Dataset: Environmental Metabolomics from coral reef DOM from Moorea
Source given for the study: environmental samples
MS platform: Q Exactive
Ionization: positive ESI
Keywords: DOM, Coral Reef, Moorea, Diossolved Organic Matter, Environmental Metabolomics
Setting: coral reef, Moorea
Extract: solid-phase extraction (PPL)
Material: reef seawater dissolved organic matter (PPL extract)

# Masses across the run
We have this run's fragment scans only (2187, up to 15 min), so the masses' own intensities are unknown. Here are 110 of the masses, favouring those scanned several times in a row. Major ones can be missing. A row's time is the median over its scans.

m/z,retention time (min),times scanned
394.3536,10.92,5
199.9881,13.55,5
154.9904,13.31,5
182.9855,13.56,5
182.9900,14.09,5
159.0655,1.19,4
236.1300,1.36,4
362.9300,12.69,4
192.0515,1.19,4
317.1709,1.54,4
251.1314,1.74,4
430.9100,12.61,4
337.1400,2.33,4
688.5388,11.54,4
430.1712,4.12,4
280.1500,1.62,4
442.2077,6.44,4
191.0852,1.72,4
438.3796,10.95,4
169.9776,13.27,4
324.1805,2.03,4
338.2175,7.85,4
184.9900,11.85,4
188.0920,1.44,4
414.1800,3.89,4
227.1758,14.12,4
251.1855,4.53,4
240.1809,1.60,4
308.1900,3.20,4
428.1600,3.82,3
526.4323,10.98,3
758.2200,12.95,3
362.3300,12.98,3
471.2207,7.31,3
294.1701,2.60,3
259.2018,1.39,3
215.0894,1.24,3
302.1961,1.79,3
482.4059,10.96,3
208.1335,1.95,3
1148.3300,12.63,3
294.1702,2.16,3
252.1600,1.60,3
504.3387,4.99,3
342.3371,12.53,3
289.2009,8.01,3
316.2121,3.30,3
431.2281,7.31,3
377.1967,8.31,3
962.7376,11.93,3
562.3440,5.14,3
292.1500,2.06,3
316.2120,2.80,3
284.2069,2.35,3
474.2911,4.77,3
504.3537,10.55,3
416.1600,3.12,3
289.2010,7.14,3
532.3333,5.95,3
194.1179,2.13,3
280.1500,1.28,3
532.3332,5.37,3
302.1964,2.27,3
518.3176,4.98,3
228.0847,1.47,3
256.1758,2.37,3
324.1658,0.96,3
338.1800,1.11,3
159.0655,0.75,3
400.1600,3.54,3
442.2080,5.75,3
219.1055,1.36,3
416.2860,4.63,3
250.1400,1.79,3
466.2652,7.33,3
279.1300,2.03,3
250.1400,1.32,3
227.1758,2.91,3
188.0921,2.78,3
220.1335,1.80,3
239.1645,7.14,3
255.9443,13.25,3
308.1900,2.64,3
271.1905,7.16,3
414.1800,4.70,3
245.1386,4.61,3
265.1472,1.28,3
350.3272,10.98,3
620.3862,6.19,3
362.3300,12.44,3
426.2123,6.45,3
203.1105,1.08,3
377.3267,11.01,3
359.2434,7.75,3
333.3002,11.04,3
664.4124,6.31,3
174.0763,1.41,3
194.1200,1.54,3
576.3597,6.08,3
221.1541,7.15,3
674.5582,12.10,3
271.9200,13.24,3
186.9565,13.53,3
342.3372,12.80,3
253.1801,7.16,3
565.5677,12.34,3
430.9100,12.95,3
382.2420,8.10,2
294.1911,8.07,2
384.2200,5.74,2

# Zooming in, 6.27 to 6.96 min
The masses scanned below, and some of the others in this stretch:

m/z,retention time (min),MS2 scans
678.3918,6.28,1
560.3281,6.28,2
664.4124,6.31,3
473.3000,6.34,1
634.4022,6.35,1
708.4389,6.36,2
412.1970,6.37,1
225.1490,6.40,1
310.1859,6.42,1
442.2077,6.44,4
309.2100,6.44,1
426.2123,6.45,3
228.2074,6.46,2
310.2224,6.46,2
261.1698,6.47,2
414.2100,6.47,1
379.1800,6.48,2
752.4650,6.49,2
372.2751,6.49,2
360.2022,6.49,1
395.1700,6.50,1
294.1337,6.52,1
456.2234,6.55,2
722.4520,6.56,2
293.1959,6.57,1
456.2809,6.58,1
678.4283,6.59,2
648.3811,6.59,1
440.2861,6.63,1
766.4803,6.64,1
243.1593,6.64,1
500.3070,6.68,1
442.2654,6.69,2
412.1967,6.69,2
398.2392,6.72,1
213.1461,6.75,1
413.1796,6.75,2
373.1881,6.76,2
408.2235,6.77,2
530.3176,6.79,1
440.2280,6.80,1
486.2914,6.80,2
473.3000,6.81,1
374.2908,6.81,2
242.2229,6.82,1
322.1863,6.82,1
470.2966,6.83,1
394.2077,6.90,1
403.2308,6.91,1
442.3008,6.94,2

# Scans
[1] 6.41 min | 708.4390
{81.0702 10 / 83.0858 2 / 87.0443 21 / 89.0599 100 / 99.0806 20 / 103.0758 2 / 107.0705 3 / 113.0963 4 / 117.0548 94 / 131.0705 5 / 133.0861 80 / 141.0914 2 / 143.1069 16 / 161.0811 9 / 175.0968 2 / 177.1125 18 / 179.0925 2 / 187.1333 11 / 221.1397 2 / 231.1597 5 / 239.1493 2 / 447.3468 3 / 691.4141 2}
Ion formula probably C31H66NO16+. Estimated probability 0.77.
Peak assignments: 231.1597 C12H23O4+; 187.1333 C10H19O3+; 177.1125 C8H17O4+; 161.0811 C7H13O4+; 143.1069 C8H15O2+; 133.0861 C6H13O3+; 131.0705 C6H11O3+; 117.0548 C5H9O3+; 113.0963 C7H13O+; 99.0806 C6H11O+; 89.0599 C4H9O2+; 87.0443 C4H7O2+; 81.0702 C6H9+

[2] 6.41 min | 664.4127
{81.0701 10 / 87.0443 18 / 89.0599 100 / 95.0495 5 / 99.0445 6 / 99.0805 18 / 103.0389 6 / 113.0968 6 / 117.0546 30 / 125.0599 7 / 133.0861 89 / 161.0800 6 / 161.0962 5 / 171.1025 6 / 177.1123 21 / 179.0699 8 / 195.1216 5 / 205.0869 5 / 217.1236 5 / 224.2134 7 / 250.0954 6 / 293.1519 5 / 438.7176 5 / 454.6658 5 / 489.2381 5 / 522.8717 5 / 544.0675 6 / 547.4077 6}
Ion C29H62NO15+, likely [M+NH4]+ of C29H58O15; structure open. Estimated probability 0.86.
Peak assignments: 217.1236 C14H17O2+; 205.0869 C12H13O3+; 179.0699 C10H11O3+; 177.1123 C8H17O4+; 171.1025 C9H15O3+; 161.0962 C11H13O+; 133.0861 C6H13O3+; 125.0599 C7H9O2+; 117.0546 C5H9O3+; 113.0968 C7H13O+; 103.0389 C4H7O3+; 99.0805 C6H11O+; 99.0445 C5H7O2+; 95.0495 C6H7O+; 89.0599 C4H9O2+; 87.0443 C4H7O2+; 81.0701 C6H9+

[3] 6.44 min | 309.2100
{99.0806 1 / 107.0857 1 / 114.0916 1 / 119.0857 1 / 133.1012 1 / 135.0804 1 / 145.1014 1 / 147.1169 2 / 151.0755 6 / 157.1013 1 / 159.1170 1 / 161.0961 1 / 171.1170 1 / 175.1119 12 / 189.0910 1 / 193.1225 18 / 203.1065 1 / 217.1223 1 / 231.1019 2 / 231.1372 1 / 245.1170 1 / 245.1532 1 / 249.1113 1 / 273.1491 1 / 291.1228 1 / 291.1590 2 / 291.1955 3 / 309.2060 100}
Low-mass fragments fit 159.1170 C12H15+, 147.1169 C11H15+, 145.1014 C11H13+, 133.1012 C10H13+, 119.0857 C9H11+, 107.0857 C8H11+, 99.0806 C6H11O+. No formula scored well. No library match.

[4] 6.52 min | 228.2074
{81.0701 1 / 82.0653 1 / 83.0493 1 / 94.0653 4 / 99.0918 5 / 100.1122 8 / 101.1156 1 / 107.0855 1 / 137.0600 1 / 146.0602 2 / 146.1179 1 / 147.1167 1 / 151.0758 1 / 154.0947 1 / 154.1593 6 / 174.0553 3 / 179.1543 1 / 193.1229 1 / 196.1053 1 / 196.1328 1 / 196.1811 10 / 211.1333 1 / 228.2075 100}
Ion formula probably C12H26N3O+. Estimated probability 0.78.
Peak assignments: 228.2075 precursor; 196.1811 C11H22N3+ (loss of CH4O); 179.1543 C11H19N2+; 154.1593 C10H20N+ (loss of C2H6N2O); 107.0855 C8H11+; 100.1122 C6H14N+; 99.0918 C5H11N2+; 94.0653 C6H8N+; 83.0493 C5H7O+; 82.0653 C5H8N+; 81.0701 C6H9+

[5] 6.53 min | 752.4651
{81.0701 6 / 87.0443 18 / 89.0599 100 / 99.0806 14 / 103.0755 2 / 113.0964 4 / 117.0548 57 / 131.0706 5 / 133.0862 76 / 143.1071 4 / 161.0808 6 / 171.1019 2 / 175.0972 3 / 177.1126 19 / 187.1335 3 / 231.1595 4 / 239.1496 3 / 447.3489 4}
Ion formula probably C33H70NO17+. Estimated probability 0.67.
Peak assignments: 177.1126 C8H17O4+; 161.0808 C7H13O4+; 143.1071 C8H15O2+; 133.0862 C6H13O3+; 131.0706 C6H11O3+; 117.0548 C5H9O3+; 113.0964 C7H13O+; 99.0806 C6H11O+; 89.0599 C4H9O2+; 87.0443 C4H7O2+; 81.0701 C6H9+

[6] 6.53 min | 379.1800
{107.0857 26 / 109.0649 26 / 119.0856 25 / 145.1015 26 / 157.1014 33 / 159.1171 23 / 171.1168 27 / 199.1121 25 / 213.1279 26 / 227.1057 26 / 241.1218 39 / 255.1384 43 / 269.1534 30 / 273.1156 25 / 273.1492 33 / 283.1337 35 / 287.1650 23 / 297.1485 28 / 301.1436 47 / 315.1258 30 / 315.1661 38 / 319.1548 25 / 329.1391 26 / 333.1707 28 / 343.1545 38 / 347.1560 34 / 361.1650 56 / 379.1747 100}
Likely calcium adduct ion: CaC16H34NO4Cl+. Estimated probability 0.55.

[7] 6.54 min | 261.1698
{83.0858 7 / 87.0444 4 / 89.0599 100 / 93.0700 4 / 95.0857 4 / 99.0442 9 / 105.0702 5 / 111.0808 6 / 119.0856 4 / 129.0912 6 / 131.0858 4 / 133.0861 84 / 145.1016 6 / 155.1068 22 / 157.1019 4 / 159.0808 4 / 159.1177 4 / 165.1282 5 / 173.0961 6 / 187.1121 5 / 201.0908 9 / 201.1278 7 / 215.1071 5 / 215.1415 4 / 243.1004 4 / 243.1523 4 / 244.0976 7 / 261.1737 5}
Ion C13H25O5+, likely [M+H]+ of C13H24O5; structure open. Estimated probability 0.86.
Peak assignments: 173.0961 C12H13O+; 165.1282 C11H17O+; 159.0808 C11H11O+; 155.1068 C9H15O2+; 145.1016 C11H13+; 133.0861 C6H13O3+; 131.0858 C10H11+; 129.0912 C7H13O2+; 119.0856 C9H11+; 111.0808 C7H11O+; 105.0702 C8H9+; 99.0442 C5H7O2+; 95.0857 C7H11+; 89.0599 C4H9O2+; 83.0858 C6H11+

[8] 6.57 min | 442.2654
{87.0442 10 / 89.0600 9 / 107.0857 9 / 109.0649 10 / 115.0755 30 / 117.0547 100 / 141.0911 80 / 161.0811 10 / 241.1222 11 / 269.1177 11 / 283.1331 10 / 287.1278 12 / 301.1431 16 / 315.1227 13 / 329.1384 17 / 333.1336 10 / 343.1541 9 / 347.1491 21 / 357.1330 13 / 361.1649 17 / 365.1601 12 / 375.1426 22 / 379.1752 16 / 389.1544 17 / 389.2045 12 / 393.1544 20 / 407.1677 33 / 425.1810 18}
Ion C19H40NO10+, likely [M+NH4]+ of C19H36O10; structure open. Some main peaks are unassigned, so the spectrum may be mixed.

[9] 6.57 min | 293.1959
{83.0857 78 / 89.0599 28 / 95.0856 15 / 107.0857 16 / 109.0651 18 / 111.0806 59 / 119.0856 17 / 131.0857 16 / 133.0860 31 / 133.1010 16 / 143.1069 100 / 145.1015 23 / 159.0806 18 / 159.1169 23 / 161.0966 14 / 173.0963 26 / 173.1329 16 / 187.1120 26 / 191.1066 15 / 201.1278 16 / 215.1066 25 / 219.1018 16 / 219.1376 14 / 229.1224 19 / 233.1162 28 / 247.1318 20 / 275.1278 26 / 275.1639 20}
Ion C14H29O6+, likely [M+H]+ of C14H28O6; structure open. Estimated probability 0.98.
Candidates for C14H28O6 [M+H]+, with the chance of each: COC(=O)CCCCCCOCCOCCOCCO (in silico) 0.10; other 0.90
Peak assignments: 191.1066 C12H15O2+; 173.1329 C13H17+; 161.0966 C11H13O+; 159.1169 C12H15+; 159.0806 C11H11O+; 145.1015 C11H13+; 143.1069 C8H15O2+; 133.1010 C10H13+; 133.0860 C6H13O3+; 131.0857 C10H11+; 119.0856 C9H11+; 111.0806 C7H11O+; 109.0651 C7H9O+; 107.0857 C8H11+; 95.0856 C7H11+; 89.0599 C4H9O2+; 83.0857 C6H11+

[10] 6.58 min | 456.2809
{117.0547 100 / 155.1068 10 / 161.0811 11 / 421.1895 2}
Ion C20H42NO10+, likely [M+NH4]+ of C20H38O10; structure open. Estimated probability 0.96.
Candidates for C20H38O10 [M+NH4]+, with the chance of each: C=CCOCCOCCOCCOCCOCCOCCOCCOCC(=O)OC 0.09; COC(=O)COCCOCCOCCOCCOCCOCCOC1CCCCO1 0.07; other 0.84
Peak assignments: 161.0811 C7H13O4+; 155.1068 C9H15O2+; 117.0547 C5H9O3+

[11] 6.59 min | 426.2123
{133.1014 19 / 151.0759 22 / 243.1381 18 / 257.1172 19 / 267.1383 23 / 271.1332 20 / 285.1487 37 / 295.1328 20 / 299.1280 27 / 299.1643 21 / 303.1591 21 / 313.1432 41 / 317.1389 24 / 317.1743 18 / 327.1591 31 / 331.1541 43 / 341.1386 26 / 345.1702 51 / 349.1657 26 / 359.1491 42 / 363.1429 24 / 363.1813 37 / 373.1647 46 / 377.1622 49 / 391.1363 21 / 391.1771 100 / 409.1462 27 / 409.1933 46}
Ion C21H32NO8+, likely [M+NH4]+ of C21H28O8; structure open. Estimated probability 0.94.
Peak assignments: 373.1647 C21H25O6+ (loss of 2 H2O + NH3); 363.1813 C20H27O6+ (loss of CH5NO2); 359.1491 C20H23O6+; 349.1657 C19H25O6+ (loss of C2H7NO2); 345.1702 C20H25O5+; 341.1386 C20H21O5+; 331.1541 C19H23O5+; 327.1591 C20H23O4+; 317.1743 C19H25O4+; 317.1389 C18H21O5+; 313.1432 C19H21O4+; 303.1591 C18H23O4+; 299.1643 C19H23O3+; 299.1280 C18H19O4+; 295.1328 C19H19O3+; 285.1487 C18H21O3+; 267.1383 C18H19O2+; 243.1381 C16H19O2+; 151.0759 C9H11O2+; 133.1014 C10H13+

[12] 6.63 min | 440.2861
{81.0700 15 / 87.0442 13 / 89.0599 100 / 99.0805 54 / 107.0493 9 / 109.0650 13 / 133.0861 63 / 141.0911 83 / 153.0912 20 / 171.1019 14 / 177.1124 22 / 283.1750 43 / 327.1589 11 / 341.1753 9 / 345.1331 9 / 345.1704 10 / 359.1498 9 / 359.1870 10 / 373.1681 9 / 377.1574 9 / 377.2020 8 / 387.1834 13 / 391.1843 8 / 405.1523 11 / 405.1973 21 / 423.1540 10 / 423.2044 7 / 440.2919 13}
Ion C20H42NO9+, likely [M+NH4]+ of C20H38O9; structure open. Estimated probability 0.97.
Peak assignments: 283.1750 C12H27O7+; 177.1124 C8H17O4+; 171.1019 C9H15O3+; 153.0912 C9H13O2+; 141.0911 C8H13O2+; 133.0861 C6H13O3+; 109.0650 C7H9O+; 107.0493 C7H7O+; 99.0805 C6H11O+; 89.0599 C4H9O2+; 87.0442 C4H7O2+; 81.0700 C6H9+

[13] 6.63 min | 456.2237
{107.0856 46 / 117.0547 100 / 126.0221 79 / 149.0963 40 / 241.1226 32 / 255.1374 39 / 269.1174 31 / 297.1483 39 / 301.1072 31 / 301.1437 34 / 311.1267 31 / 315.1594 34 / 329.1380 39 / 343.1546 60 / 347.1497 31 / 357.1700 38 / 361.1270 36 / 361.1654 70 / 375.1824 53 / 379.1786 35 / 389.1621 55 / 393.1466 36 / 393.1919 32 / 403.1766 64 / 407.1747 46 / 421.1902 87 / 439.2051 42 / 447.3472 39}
Ion C22H34NO9+, likely [M+NH4]+ of C22H30O9; structure open.

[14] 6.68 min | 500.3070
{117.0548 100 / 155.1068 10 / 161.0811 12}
Ion C22H46NO11+, likely [M+NH4]+ of C22H42O11; structure open. Estimated probability 0.95.
Candidates for C22H42O11 [M+NH4]+, with the chance of each: C=CCOCCOCCOCCOCCOCCOCCOCCOCCOCC(=O)OC 0.05; COC(=O)COCCOCCOCCOCCOCCOCCOCCOC1CCCCO1 0.05; other 0.90
Peak assignments: 161.0811 C7H13O4+; 155.1068 C9H15O2+; 117.0548 C5H9O3+

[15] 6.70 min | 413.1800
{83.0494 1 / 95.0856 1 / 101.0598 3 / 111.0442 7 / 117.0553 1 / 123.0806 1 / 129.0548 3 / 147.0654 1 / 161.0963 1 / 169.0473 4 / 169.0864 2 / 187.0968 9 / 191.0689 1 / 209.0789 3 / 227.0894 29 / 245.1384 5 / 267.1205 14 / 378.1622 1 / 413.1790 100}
Ion C18H30NaO9+, likely [M+Na]+ of C18H30O9; structure open. Estimated probability 0.98.
Peak assignments: 413.1790 precursor; 267.1205 C12H20NaO5+; 245.1384 C12H21O5+; 227.0894 C9H16NaO5+; 209.0789 C9H14NaO4+; 187.0968 C9H15O4+; 169.0864 C9H13O3+; 169.0473 C6H10NaO4+; 129.0548 C6H9O3+; 111.0442 C6H7O2+; 101.0598 C5H9O2+; 83.0494 C5H7O+

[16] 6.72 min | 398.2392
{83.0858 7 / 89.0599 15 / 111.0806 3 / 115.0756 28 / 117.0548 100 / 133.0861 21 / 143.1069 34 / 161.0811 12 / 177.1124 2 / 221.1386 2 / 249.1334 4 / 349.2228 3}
Ion C17H36NO9+, likely [M+NH4]+ of C17H32O9; structure open. Estimated probability 0.94. Likely class: Carboxylic acids and derivatives.
Candidates for C17H32O9 [M+NH4]+, with the chance of each: C=COCCOCCOCCOCCOCCOCCOCC(=O)OC 0.44; C=COCCOCCOCCOCCOCCOCCOCCC(=O)O 0.05; CCCC(=O)OCCOCCOCCOCCOCCOCC(=O)OC 0.03; other 0.48
Peak assignments: 161.0811 C7H13O4+; 143.1069 C8H15O2+; 133.0861 C6H13O3+; 117.0548 C5H9O3+; 115.0756 C6H11O2+; 89.0599 C4H9O2+; 83.0858 C6H11+

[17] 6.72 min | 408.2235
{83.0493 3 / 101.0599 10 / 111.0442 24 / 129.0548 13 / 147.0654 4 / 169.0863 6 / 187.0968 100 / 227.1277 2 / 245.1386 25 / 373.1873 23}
Comes out with scan 15, and together they fit one molecule, C18H30O9, as [M+Na]+ there and [M+NH4]+ here. So this ion is probably C18H34NO9+.
Candidates for C18H30O9 [M+NH4]+, with the chance of each: CC(COC(=O)CCCCC(=O)O)OCC(C)OC(=O)CCCCC(=O)O 0.19; CC(COCC(C)OC(=O)CCCCC(=O)O)OC(=O)CCCCC(=O)O (in silico) 0.08; other 0.73
Peak assignments: 373.1873 C18H29O8+ (loss of H2O + NH3); 245.1386 C12H21O5+; 187.0968 C9H15O4+; 169.0863 C9H13O3+; 129.0548 C6H9O3+; 111.0442 C6H7O2+; 101.0599 C5H9O2+

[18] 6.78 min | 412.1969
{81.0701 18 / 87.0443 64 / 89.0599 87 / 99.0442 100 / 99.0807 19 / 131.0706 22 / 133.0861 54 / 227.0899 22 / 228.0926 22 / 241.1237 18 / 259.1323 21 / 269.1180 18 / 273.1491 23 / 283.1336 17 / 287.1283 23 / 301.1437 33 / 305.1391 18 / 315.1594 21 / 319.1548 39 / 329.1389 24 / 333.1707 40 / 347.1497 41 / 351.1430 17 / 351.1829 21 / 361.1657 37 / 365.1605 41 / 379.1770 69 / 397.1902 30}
Ion C20H30NO8+, likely [M+NH4]+ of C20H26O8; structure open. Estimated probability 0.94.
Peak assignments: 365.1605 C19H25O7+ (loss of CH5NO); 347.1497 C19H23O6+; 333.1707 C19H25O5+ (loss of CH5NO3); 329.1389 C19H21O5+; 319.1548 C18H23O5+ (loss of C2H7NO3); 315.1594 C19H23O4+; 305.1391 C17H21O5+; 301.1437 C18H21O4+; 287.1283 C17H19O4+; 283.1336 C18H19O3+; 273.1491 C17H21O3+; 269.1180 C17H17O3+; 259.1323 C16H19O3+; 133.0861 C6H13O3+; 131.0706 C6H11O3+; 99.0807 C6H11O+; 99.0442 C5H7O2+; 89.0599 C4H9O2+; 87.0443 C4H7O2+; 81.0701 C6H9+

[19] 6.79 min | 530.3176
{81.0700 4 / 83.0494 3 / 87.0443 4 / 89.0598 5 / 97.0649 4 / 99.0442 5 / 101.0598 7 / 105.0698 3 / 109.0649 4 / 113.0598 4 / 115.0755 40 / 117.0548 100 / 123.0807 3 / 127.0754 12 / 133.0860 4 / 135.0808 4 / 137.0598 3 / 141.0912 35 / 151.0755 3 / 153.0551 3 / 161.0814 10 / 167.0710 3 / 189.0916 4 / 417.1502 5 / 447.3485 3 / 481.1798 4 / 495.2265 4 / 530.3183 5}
Ion C23H48NO12+, likely [M+NH4]+ of C23H44O12; structure open. Estimated probability 0.87.
Candidates, with the chance of each: C=COCCOCCOCCOCCOCCOCCOCCOCCOCCOCC(=O)OC as [M+NH4]+ 0.39; COC(=O)COCCOCCOCCOCCOCCOCCOCCOCCOCCOCCN as [M+H]+ 0.03; COC(=O)COCCOCCOCCOCCOCCOCCOCCOCC(=O)OC(C)(C)C as [M+NH4]+ 0.03; other 0.55
Peak assignments: 530.3183 precursor; 189.0916 C12H13O2+; 161.0814 C7H13O4+; 141.0912 C8H13O2+; 127.0754 C7H11O2+; 117.0548 C5H9O3+; 115.0755 C6H11O2+; 113.0598 C6H9O2+; 101.0598 C5H9O2+; 99.0442 C5H7O2+; 89.0598 C4H9O2+; 87.0443 C4H7O2+

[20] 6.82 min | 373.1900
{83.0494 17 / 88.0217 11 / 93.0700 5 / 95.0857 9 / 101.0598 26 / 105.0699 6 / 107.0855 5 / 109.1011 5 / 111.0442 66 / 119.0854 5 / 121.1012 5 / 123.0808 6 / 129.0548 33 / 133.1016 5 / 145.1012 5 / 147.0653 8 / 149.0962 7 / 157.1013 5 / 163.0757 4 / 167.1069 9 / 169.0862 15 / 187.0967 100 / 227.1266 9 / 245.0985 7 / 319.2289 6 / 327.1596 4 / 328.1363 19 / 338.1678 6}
Comes out with scan 15, and the two masses fit one molecule, C18H30O9, as [M+Na]+ there and [M+H-H2O]+ here. Without that clue: Possibly a dimer of the ion at 187.0967. Low-mass fragments fit 169.0862 C9H13O3+, 167.1069 C10H15O2+, 157.1013 C12H13+, 149.0962 C10H13O+, 147.0653 C6H11O4+, 129.0548 C6H9O3+, 123.0808 C8H11O+, 111.0442 C6H7O2+, 107.0855 C8H11+, 105.0699 C8H9+, 101.0598 C5H9O2+, 95.0857 C7H11+, 83.0494 C5H7O+. No formula scored well. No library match.

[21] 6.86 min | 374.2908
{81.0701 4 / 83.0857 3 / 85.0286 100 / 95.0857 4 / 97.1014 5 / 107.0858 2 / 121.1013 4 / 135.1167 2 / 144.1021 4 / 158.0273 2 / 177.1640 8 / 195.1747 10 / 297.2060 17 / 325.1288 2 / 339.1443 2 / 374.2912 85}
Lipid: CAR 13:0;O (C20H39NO5, [M+H]+).
Peak assignments: 374.2912 precursor; 297.2060 C17H29O4+; 195.1747 C13H23O+; 177.1640 C13H21+; 97.1014 C7H13+; 85.0286 C4H5O2+

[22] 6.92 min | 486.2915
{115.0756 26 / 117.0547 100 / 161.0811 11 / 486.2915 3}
Ion C21H44NO11+, likely [M+NH4]+ of C21H40O11; structure open. Estimated probability 0.96.
Candidates, with the chance of each: C=COCCOCCOCCOCCOCCOCCOCCOCCOCC(=O)OC as [M+NH4]+ 0.50; COC(=O)COCCOCCOCCOCCOCCOCCOCCOCCOCCN as [M+H]+ 0.05; other 0.45
Peak assignments: 486.2915 precursor; 161.0811 C7H13O4+; 117.0547 C5H9O3+; 115.0756 C6H11O2+

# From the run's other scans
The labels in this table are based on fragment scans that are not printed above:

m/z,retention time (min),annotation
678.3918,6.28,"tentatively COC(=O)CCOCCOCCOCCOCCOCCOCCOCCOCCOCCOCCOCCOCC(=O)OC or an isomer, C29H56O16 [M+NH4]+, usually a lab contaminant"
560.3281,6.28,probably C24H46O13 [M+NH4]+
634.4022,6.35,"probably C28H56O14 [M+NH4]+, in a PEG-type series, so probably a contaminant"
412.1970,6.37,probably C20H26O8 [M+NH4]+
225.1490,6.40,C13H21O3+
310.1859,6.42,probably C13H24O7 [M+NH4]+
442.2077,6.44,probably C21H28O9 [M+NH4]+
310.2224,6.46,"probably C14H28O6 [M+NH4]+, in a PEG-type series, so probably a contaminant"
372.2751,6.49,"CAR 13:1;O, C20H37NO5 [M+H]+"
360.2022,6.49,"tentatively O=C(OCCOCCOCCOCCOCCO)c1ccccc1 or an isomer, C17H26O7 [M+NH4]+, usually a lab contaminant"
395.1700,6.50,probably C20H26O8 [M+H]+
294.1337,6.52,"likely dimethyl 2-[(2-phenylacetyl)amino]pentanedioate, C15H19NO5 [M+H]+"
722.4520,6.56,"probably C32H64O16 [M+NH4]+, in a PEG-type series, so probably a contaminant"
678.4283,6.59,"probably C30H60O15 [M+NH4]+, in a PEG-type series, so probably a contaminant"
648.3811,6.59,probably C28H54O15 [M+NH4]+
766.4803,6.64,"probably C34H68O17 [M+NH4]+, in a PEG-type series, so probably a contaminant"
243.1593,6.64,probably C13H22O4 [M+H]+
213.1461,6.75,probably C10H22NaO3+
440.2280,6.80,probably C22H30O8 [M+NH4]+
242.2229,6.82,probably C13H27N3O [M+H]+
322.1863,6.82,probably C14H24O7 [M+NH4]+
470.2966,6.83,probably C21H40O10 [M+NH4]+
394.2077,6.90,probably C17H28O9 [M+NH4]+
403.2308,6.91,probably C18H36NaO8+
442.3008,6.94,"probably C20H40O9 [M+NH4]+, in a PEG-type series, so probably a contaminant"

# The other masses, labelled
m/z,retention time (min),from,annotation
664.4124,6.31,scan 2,"probably C29H58O15 [M+NH4]+, in a PEG-type series, so probably a contaminant"
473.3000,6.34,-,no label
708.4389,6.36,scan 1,"tentatively C31H66NO16+, in a PEG-type series, so probably a contaminant"
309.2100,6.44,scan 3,no label
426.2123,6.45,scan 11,probably C21H28O8 [M+NH4]+
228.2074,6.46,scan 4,tentatively C12H26N3O+
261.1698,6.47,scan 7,probably C13H24O5 [M+H]+
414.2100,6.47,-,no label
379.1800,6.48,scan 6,probably a calcium adduct ion
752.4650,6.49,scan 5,"tentatively C33H70NO17+, in a PEG-type series, so probably a contaminant"
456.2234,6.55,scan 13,probably C22H30O9 [M+NH4]+
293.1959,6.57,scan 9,probably C14H28O6 [M+H]+
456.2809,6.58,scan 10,"probably C20H38O10 [M+NH4]+, in a PEG-type series, so probably a contaminant"
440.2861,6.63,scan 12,probably C20H38O9 [M+NH4]+
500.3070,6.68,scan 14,"probably C22H42O11 [M+NH4]+, in a PEG-type series, so probably a contaminant"
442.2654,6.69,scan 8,"probably C19H36O10 [M+NH4]+ (the spectrum may be mixed), in a PEG-type series, so probably a contaminant"
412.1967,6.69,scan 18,probably C20H26O8 [M+NH4]+
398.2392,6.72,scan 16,"probably C17H32O9 [M+NH4]+, in a PEG-type series, so probably a contaminant"
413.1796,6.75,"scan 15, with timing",probably [M+Na]+ of the molecule that gives 408.2235 (C18H30O9)
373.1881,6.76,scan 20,no label
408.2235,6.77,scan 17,probably C18H30O9 [M+NH4]+
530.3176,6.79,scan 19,"probably C23H44O12 [M+NH4]+, in a PEG-type series, so probably a contaminant"
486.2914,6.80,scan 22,"probably C21H40O11 [M+NH4]+, in a PEG-type series, so probably a contaminant"
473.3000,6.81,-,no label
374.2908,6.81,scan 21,"CAR 13:0;O, C20H39NO5 [M+H]+"

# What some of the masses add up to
- At 6.77 min, 2 masses probably come from one molecule, C18H30O9: 408.2235 [M+NH4]+ and 413.1796 [M+Na]+.